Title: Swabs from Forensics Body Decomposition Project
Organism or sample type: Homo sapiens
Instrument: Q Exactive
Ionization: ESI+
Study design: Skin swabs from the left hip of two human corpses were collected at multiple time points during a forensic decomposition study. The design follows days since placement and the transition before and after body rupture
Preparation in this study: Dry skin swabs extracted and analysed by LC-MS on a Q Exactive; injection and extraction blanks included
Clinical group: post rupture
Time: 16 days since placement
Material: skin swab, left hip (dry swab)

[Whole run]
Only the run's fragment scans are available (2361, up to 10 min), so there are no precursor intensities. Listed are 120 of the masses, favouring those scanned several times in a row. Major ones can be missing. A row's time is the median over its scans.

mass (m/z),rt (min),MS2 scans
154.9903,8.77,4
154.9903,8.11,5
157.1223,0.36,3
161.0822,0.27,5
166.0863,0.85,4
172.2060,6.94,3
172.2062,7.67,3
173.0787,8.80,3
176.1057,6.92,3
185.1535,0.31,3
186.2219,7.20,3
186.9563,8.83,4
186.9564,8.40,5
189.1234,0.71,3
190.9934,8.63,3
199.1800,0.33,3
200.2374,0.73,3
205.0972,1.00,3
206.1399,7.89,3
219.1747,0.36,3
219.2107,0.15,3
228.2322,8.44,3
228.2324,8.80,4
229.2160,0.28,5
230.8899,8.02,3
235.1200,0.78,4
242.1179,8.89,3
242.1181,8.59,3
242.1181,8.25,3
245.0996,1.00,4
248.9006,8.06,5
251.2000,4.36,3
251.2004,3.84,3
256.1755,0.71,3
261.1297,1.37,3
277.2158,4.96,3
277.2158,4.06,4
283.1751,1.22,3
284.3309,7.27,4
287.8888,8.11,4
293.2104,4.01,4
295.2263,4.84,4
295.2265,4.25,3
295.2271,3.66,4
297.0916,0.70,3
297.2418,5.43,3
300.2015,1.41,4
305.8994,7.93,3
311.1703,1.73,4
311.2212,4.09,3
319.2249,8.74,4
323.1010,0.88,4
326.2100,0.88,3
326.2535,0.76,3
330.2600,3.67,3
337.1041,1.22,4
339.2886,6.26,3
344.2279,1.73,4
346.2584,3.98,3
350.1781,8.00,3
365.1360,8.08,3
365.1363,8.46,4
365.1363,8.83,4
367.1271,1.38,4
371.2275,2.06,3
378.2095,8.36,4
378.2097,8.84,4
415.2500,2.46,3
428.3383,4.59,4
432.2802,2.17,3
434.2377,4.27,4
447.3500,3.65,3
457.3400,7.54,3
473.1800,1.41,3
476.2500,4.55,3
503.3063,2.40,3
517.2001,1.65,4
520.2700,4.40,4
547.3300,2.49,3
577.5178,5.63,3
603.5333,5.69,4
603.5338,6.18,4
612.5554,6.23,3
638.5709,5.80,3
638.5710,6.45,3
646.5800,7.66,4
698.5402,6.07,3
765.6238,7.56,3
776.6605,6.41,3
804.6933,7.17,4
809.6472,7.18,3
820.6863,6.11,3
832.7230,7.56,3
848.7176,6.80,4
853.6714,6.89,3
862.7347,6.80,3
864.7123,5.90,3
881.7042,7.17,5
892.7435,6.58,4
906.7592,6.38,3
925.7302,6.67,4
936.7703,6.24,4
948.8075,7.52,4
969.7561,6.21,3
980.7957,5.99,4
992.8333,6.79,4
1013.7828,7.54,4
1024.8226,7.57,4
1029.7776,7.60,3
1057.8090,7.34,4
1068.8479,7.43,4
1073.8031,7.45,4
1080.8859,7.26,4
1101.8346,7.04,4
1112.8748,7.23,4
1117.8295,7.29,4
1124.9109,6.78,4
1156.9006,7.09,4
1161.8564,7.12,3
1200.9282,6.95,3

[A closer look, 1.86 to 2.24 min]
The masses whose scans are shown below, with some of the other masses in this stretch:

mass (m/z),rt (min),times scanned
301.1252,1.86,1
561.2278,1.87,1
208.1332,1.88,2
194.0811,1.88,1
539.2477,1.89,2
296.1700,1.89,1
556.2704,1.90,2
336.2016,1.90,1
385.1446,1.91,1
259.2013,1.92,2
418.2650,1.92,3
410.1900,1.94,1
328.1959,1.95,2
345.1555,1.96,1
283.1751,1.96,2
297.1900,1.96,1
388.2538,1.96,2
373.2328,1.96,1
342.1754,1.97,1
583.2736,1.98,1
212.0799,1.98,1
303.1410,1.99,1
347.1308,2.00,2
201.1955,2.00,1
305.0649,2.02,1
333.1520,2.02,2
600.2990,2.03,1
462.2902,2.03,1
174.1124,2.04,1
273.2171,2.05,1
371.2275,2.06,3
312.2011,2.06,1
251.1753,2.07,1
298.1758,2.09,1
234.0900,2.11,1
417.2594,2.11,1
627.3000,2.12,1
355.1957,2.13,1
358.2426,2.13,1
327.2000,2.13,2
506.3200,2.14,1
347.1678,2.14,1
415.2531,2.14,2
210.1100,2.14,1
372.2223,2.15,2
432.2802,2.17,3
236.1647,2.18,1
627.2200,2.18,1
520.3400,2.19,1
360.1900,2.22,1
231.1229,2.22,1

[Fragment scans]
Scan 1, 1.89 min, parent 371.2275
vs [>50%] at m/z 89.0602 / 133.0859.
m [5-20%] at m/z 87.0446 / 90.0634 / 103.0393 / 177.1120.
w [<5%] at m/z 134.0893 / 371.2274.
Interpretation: The ion is C16H35O9+. Confidence 0.99. Class: Organooxygen compounds. Possibly formed in the source.
Peak assignments:
  87.0446 C4H7O2+
  89.0602 C4H9O2+
  103.0393 C4H7O3+
  177.1120 C8H17O4+ (C8H18O5 lost)
  371.2274 C16H35O9+ precursor

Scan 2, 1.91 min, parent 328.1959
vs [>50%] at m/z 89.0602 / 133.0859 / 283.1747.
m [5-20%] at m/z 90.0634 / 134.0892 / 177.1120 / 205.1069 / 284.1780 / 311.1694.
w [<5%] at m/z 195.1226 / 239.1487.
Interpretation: [M+NH4]+ of C13H26O8, probably O=COCCOCCOCCOCCOCCOCCO. Confidence 0.73. Class: Carboxylic acids and derivatives.
Peak assignments:
  89.0602 C4H9O2+
  177.1120 C8H17O4+ (C5H13NO4 lost)
  195.1226 C8H19O5+ (C5H11NO3 lost)
  239.1487 C10H23O6+ (C3H7NO2 lost)
  283.1747 C12H27O7+ (CH3NO lost)
  311.1694 C13H27O8+ (NH3 lost)
Possible structures for C13H26O8 [M+NH4]+ (probability):
  O=COCCOCCOCCOCCOCCOCCO, p=0.73
  none of these, p=0.27

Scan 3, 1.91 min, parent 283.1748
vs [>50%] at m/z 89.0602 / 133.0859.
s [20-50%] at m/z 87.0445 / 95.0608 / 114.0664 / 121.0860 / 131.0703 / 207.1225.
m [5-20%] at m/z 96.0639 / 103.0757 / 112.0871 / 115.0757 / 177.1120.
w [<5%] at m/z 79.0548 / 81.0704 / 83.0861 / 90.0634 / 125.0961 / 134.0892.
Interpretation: The ion is C12H27O7+. Possibly formed in the source. Confidence 1.00.
Peak assignments:
  79.0548 C6H7+
  81.0704 C6H9+
  83.0861 C6H11+
  87.0445 C4H7O2+
  89.0602 C4H9O2+ (C8H18O5 lost)
  103.0757 C5H11O2+ (C7H16O5 lost)
  115.0757 C6H11O2+
  121.0860 C5H13O3+ (C7H14O4 lost)
  125.0961 C8H13O+
  131.0703 C6H11O3+
  177.1120 C8H17O4+ (C4H10O3 lost)
  207.1225 C9H19O5+ (C3H8O2 lost)

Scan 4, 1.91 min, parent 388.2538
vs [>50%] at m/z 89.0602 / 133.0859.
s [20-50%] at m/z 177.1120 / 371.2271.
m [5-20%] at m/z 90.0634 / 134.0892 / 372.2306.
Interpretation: Best structure, with high confidence: Octaethylene glycol, OCCOCCOCCOCCOCCOCCOCCOCCO (C16H34O9, [M+NH4]+). Confidence 0.91. Class: Organooxygen compounds.
Peak assignments:
  89.0602 C4H9O2+
  177.1120 C8H17O4+
  371.2271 C16H35O9+ (NH3 lost)
Possible structures for C16H34O9 [M+NH4]+ (probability):
  Octaethylene glycol, OCCOCCOCCOCCOCCOCCOCCOCCO, p=0.91
  none of these, p=0.09

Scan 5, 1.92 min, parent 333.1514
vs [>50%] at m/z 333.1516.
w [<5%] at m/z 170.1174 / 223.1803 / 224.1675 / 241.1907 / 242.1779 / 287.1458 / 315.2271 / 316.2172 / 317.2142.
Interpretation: Appears at about the same time as scan 2, and the two masses fit one molecule, C13H26O8, as [M+NH4]+ there and [M+Na]+ here. That would make the ion C13H26NaO8+.

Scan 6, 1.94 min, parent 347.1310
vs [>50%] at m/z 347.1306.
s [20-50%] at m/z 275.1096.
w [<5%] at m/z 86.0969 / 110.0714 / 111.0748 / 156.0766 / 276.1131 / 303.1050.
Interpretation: By mass alone: 156.0766 C6H10N3O2+, 86.0969 C5H12N+.

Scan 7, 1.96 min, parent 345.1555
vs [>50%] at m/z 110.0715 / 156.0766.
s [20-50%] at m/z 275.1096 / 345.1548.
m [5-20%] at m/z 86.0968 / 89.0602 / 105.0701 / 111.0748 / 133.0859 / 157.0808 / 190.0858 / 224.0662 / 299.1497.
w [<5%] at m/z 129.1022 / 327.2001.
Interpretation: C17H21N4O4+; most likely C17H20N4O4 as [M+H]+. No structure assigned. Confidence 0.98. Class: Carboxylic acids and derivatives.
Peak assignments:
  86.0968 C5H12N+
  105.0701 C8H9+
  110.0715 C5H8N3+
  129.1022 C6H13N2O+
  156.0766 C6H10N3O2+ (C11H11NO2 lost)
  190.0858 C11H12NO2+ (C6H9N3O2 lost)
  224.0662 C9H10N3O4+ (C8H11N lost)
  299.1497 C16H19N4O2+ (CH2O2 lost)
  345.1548 C17H21N4O4+ precursor
Possible structures for C17H20N4O4 [M+H]+ (probability):
  O=C(CC(=O)NC(Cc1cnc[nH]1)C(=O)O)NCCc1ccccc1 (in silico), p=0.22
  none of these, p=0.78

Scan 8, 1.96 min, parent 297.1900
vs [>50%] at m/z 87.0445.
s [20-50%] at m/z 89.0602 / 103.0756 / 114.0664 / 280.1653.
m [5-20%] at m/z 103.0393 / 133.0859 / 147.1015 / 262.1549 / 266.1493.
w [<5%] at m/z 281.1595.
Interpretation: C13H29O7+; most likely C13H28O7 as [M+H]+. No structure assigned. Confidence 0.71.
Peak assignments:
  87.0445 C4H7O2+
  89.0602 C4H9O2+
  103.0393 C4H7O3+
  103.0756 C5H11O2+ (C8H18O5 lost)
  147.1015 C7H15O3+ (C6H14O4 lost)
  281.1595 C12H25O7+ (CH4 lost)
Possible structures for C13H28O7 [M+H]+ (probability):
  hexaethylene glycol monomethyl ether, COCCOCCOCCOCCOCCOCCO, p=0.41
  none of these, p=0.59

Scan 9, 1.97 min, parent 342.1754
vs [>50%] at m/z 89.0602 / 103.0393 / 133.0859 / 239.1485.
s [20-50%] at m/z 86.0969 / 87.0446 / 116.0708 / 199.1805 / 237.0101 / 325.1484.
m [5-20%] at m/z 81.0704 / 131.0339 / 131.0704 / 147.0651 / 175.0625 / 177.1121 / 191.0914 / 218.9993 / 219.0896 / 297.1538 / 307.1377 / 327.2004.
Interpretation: The ion is C13H28NO9+. A better scan would help confirm this. Confidence 0.93.
Peak assignments:
  81.0704 C6H9+
  87.0446 C4H7O2+
  89.0602 C4H9O2+
  103.0393 C4H7O3+
  131.0339 C5H7O4+
  131.0704 C6H11O3+
  147.0651 C6H11O4+ (C7H17NO5 lost)
  175.0625 C10H9NO2+•
  177.1121 C8H17O4+ (C5H11NO5 lost)
  191.0914 C8H15O5+ (C5H13NO4 lost)
  239.1485 C10H23O6+ (C3H5NO3 lost)
  297.1538 C12H25O8+ (CH3NO lost)
  307.1377 C13H23O8+ (H2O + NH3 lost)
  325.1484 C13H25O9+ (NH3 lost)

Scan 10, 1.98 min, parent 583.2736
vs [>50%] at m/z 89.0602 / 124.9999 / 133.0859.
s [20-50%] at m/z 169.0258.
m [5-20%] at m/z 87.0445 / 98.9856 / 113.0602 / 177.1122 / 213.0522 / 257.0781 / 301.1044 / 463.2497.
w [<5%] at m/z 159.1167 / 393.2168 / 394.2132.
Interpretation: C22H48O15P+; most likely C22H47O15P as [M+H]+. No structure assigned. Confidence 0.93. Class: Organic phosphoric acids and derivatives.
Peak assignments:
  87.0445 C4H7O2+
  89.0602 C4H9O2+
  113.0602 C6H9O2+
  124.9999 C2H6O4P+
  159.1167 C12H15+
  169.0258 C4H10O5P+
  177.1122 C8H17O4+
  213.0522 C6H14O6P+
  257.0781 C8H18O7P+
  301.1044 C10H22O8P+
Possible structures for C22H47O15P [M+H]+ (probability):
  O=P(O)(O)OCCOCCOCCOCCOCCOCCOCCOCCOCCOCCOCCO (in silico), p=0.20
  none of these, p=0.80

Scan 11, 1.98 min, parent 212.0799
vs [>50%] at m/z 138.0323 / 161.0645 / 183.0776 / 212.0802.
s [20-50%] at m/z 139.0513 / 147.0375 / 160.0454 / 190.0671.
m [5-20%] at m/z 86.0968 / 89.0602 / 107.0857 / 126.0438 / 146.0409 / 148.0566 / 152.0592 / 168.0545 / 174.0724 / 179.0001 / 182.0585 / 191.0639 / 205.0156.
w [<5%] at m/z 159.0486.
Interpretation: Neutral losses: C2H4O2 to 152.0592. By mass alone: 107.0857 C8H11+, 89.0602 C4H9O2+.

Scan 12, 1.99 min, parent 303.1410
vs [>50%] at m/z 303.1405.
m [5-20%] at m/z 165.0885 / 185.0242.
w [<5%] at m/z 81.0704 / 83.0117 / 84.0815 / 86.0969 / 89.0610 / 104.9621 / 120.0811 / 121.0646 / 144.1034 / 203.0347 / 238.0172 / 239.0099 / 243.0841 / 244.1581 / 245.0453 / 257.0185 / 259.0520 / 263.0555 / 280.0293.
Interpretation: By mass alone: 86.0969 C5H12N+, 84.0815 C5H10N+, 81.0704 C6H9+. Commonly read as 86.0969 (leucine or isoleucine immonium), 84.0815 (lysine or pipecolate immonium), though other structures fit.

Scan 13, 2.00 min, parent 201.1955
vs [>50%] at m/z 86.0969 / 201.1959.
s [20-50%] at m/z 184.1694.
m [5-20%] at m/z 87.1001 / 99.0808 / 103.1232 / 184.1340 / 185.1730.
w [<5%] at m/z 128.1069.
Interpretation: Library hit: CCCCCC(=O)NCCCCCN; C11H24N2O; [M+H]+.
Peak assignments:
  86.0969 C5H12N+ (C6H13NO lost)
  99.0808 C6H11O+ (C5H14N2 lost)
  103.1232 C5H15N2+ (C6H10O lost)
  128.1069 C7H14NO+ (C4H11N lost)
  184.1694 C11H22NO+ (NH3 lost)
  201.1959 C11H25N2O+ precursor

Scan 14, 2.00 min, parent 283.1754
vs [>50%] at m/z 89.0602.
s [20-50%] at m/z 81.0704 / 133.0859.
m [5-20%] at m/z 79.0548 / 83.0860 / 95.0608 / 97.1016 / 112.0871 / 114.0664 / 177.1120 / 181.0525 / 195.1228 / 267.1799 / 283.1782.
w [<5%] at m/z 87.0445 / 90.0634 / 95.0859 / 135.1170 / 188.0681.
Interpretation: [M+H]+ of C12H26O7. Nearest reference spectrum Hexaethylene glycol, C(COCCO)OCCOCCOCCOCCO; the fit is partial, so an isomer is as likely. Belongs to Organic oxygen compounds > Organooxygen compounds.
Peak assignments:
  87.0445 C4H7O2+
  89.0602 C4H9O2+ (C8H18O5 lost)
  177.1120 C8H17O4+ (C4H10O3 lost)
  195.1228 C8H19O5+ (C4H8O2 lost)
  283.1782 C12H27O7+ precursor

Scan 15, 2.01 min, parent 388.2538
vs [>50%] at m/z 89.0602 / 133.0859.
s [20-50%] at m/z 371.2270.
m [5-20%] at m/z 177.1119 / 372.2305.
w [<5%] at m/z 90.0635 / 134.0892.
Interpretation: Best structure, with high confidence: Octaethylene glycol, OCCOCCOCCOCCOCCOCCOCCOCCO (C16H34O9, [M+NH4]+). Confidence 0.91. Class: Organooxygen compounds.
Peak assignments:
  89.0602 C4H9O2+
  177.1119 C8H17O4+
  371.2270 C16H35O9+ (NH3 lost)
Possible structures for C16H34O9 [M+NH4]+ (probability):
  Octaethylene glycol, OCCOCCOCCOCCOCCOCCOCCOCCO, p=0.91
  none of these, p=0.09

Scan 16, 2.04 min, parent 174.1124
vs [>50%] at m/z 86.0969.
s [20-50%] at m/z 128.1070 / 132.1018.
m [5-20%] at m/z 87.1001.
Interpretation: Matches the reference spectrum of N-acetyl-l-leucine. Formula C8H15NO3, ion [M+H]+, structure CC(=O)NC(CC(C)C)C(=O)O. A positional isomer or stereoisomer could give the same spectrum. Class: Carboxylic acids and derivatives.
Peak assignments:
  86.0969 C5H12N+ (C3H4O3 lost)
  128.1070 C7H14NO+ (CH2O2 lost)
  132.1018 C6H14NO2+ (C2H2O lost)

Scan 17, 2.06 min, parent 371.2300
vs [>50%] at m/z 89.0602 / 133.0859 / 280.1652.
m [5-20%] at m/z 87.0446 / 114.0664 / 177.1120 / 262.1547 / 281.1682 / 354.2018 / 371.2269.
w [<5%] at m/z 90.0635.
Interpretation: [M+H]+ of C16H34O9, probably Octaethylene glycol, OCCOCCOCCOCCOCCOCCOCCOCCO. Confidence 0.72. Class: Organooxygen compounds.
Peak assignments:
  87.0446 C4H7O2+
  89.0602 C4H9O2+
  177.1120 C8H17O4+ (C8H18O5 lost)
  371.2269 C16H35O9+ precursor
Possible structures for C16H34O9 [M+H]+ (probability):
  Octaethylene glycol, OCCOCCOCCOCCOCCOCCOCCOCCO, p=0.72
  none of these, p=0.28

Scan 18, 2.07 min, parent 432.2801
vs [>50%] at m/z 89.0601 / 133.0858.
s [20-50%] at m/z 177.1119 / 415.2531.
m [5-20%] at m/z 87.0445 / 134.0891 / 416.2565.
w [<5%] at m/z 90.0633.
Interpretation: [M+NH4]+ of C18H38O10, probably Nonaethylene glycol, OCCOCCOCCOCCOCCOCCOCCOCCOCCO. Confidence 0.88. Class: Organooxygen compounds.
Peak assignments:
  87.0445 C4H7O2+
  89.0601 C4H9O2+
  177.1119 C8H17O4+
  415.2531 C18H39O10+ (NH3 lost)
Possible structures for C18H38O10 [M+NH4]+ (probability):
  Nonaethylene glycol, OCCOCCOCCOCCOCCOCCOCCOCCOCCO, p=0.88
  none of these, p=0.12

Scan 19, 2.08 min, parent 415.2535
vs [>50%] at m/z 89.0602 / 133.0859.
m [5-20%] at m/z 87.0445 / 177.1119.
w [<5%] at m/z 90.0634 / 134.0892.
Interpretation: Elutes with scan 18, and together they fit one molecule, C18H38O10, as [M+NH4]+ there and [M+H]+ here. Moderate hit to Nonaethylene glycol, OCCOCCOCCOCCOCCOCCOCCOCCOCCO; C18H38O10 as [M+H]+. The formula is firmer than the structure. Compound class: Organic oxygen compounds / Organooxygen compounds.
Peak assignments:
  87.0445 C4H7O2+
  89.0602 C4H9O2+
  177.1119 C8H17O4+

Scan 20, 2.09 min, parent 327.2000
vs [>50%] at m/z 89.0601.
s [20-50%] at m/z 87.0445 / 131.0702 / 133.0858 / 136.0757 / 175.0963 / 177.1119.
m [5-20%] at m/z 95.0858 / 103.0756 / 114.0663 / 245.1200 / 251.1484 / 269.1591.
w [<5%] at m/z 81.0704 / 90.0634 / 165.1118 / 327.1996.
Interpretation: Tentative composition C14H31O8+. Confidence 0.88. Class: Organooxygen compounds.
Peak assignments:
  81.0704 C6H9+
  87.0445 C4H7O2+
  89.0601 C4H9O2+
  95.0858 C7H11+
  103.0756 C5H11O2+
  131.0702 C6H11O3+
  165.1118 C7H17O4+ (C7H14O4 lost)
  175.0963 C8H15O4+
  177.1119 C8H17O4+ (C6H14O4 lost)
  251.1484 C11H23O6+ (C3H8O2 lost)
  269.1591 C11H25O7+ (C3H6O lost)
  327.1996 C14H31O8+ precursor

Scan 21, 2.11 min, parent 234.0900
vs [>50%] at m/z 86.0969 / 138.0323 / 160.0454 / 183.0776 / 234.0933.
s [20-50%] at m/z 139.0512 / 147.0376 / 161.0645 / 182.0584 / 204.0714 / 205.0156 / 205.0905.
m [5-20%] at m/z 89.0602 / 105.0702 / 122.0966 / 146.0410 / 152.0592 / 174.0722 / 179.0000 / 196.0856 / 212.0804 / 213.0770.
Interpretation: By mass alone: 122.0966 C8H12N+, 105.0702 C8H9+, 89.0602 C4H9O2+, 86.0969 C5H12N+. Commonly read as 86.0969 (leucine or isoleucine immonium), though other structures fit.

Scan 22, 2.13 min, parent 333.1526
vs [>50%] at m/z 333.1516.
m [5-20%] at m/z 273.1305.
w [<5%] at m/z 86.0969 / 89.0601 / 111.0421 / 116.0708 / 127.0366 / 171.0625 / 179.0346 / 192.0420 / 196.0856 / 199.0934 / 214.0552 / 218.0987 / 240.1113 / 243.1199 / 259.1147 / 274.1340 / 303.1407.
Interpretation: This mass peaks at the same time as that of scan 2, and the two masses fit one molecule, C13H26O8, as [M+NH4]+ there and [M+Na]+ here. Without that clue: By mass alone: 116.0708 C5H10NO2+, 89.0601 C4H9O2+, 86.0969 C5H12N+.

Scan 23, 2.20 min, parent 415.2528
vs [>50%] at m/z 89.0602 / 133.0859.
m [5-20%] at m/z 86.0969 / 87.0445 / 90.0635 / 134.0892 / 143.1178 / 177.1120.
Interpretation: Comes out with scan 18, and the two masses fit one molecule, C18H38O10, as [M+NH4]+ there and [M+H]+ here. From this scan alone: By mass alone: 89.0602 C4H9O2+, 87.0445 C4H7O2+, 86.0969 C5H12N+. Commonly read as 89.0602 (polyethylene glycol unit), though other structures fit.

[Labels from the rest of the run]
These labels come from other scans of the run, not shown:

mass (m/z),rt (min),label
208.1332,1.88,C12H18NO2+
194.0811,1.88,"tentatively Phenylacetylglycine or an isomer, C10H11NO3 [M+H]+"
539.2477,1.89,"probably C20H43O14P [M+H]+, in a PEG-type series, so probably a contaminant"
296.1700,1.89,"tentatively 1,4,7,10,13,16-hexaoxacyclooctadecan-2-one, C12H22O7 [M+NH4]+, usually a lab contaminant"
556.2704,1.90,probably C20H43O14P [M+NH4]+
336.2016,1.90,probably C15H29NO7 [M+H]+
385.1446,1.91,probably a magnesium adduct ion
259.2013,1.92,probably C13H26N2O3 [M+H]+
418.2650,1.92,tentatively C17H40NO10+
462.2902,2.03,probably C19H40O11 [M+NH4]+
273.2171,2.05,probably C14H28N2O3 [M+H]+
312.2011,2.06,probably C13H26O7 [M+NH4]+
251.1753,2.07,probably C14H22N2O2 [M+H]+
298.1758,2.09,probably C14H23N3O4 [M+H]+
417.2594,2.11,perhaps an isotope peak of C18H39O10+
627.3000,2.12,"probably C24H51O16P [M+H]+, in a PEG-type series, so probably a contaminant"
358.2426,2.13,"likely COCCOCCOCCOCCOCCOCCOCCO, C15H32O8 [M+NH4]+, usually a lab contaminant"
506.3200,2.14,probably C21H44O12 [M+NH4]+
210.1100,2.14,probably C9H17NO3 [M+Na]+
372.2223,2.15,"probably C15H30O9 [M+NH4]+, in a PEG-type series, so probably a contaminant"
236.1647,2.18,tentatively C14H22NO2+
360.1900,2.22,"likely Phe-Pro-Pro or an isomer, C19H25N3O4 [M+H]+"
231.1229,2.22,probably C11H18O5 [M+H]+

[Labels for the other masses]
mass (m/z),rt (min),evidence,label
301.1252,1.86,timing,"probably [M+Na]+ of the molecule that gives 296.1700 (tentatively 1,4,7,10,13,16-hexaoxacyclooctadecan-2-one), usually a lab contaminant"
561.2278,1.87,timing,"probably [M+Na]+ of the molecule that gives 539.2477 (C20H43O14P), in a PEG-type series, so probably a contaminant"
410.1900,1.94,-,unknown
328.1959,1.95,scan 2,"likely O=COCCOCCOCCOCCOCCOCCO, C13H26O8 [M+NH4]+, usually a lab contaminant"
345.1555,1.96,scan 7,probably C17H20N4O4 [M+H]+
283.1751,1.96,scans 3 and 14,"tentatively Hexaethylene glycol or an isomer, C12H26O7 [M+H]+, usually a lab contaminant"
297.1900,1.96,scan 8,probably C13H28O7 [M+H]+
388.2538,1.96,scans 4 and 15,"Octaethylene glycol, C16H34O9 [M+NH4]+, usually a lab contaminant"
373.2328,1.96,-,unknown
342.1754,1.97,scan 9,probably C13H28NO9+
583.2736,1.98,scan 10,"probably C22H47O15P [M+H]+, in a PEG-type series, so probably a contaminant"
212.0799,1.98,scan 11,unknown
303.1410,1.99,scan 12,unknown
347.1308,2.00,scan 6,unknown
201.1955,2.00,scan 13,"putatively CCCCCC(=O)NCCCCCN, C11H24N2O [M+H]+"
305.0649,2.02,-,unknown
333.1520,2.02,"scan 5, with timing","probably [M+Na]+ of the molecule that gives 328.1959 (likely O=COCCOCCOCCOCCOCCOCCO), usually a lab contaminant"
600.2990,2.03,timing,"probably [M+NH4]+ of the molecule that gives 583.2736 (C22H47O15P), in a PEG-type series, so probably a contaminant"
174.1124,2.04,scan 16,"putatively N-acetyl-l-leucine or an isomer, C8H15NO3 [M+H]+"
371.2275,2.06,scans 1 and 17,"likely Octaethylene glycol, C16H34O9 [M+H]+, usually a lab contaminant"
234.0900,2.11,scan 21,unknown
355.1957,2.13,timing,"probably [M+H]+ of the molecule that gives 372.2223 (C15H30O9), in a PEG-type series, so probably a contaminant"
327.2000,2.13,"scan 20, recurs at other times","tentatively C14H31O8+ (perhaps background, or a peak's tail)"
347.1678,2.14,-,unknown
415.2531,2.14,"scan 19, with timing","probably [M+H]+ of the molecule that gives 432.2802 (likely Nonaethylene glycol), usually a lab contaminant"
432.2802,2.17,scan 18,"likely Nonaethylene glycol, C18H38O10 [M+NH4]+, usually a lab contaminant"
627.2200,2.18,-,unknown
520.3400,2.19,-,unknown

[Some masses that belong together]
- At 1.89 min, 2 masses probably come from one molecule, C20H43O14P, in a PEG-type series, so probably a contaminant: 539.2477 [M+H]+ and 561.2278 [M+Na]+.
- At 1.89 min, 2 masses probably come from one molecule, tentatively 1,4,7,10,13,16-hexaoxacyclooctadecan-2-one (C12H22O7), usually a lab contaminant: 296.1700 [M+NH4]+ and 301.1252 [M+Na]+.
- At 1.95 min, 2 masses probably come from one molecule, likely O=COCCOCCOCCOCCOCCOCCO (C13H26O8), usually a lab contaminant: 328.1959 [M+NH4]+ and 333.1520 [M+Na]+.
- At 1.98 min, 2 masses probably come from one molecule, C22H47O15P, in a PEG-type series, so probably a contaminant: 583.2736 [M+H]+ and 600.2990 [M+NH4]+.
- At 2.15 min, 2 masses probably come from one molecule, C15H30O9, in a PEG-type series, so probably a contaminant: 372.2223 [M+NH4]+ and 355.1957 [M+H]+.
- At 2.17 min, 2 masses probably come from one molecule, likely Nonaethylene glycol (C18H38O10), usually a lab contaminant: 432.2802 [M+NH4]+ and 415.2531 [M+H]+.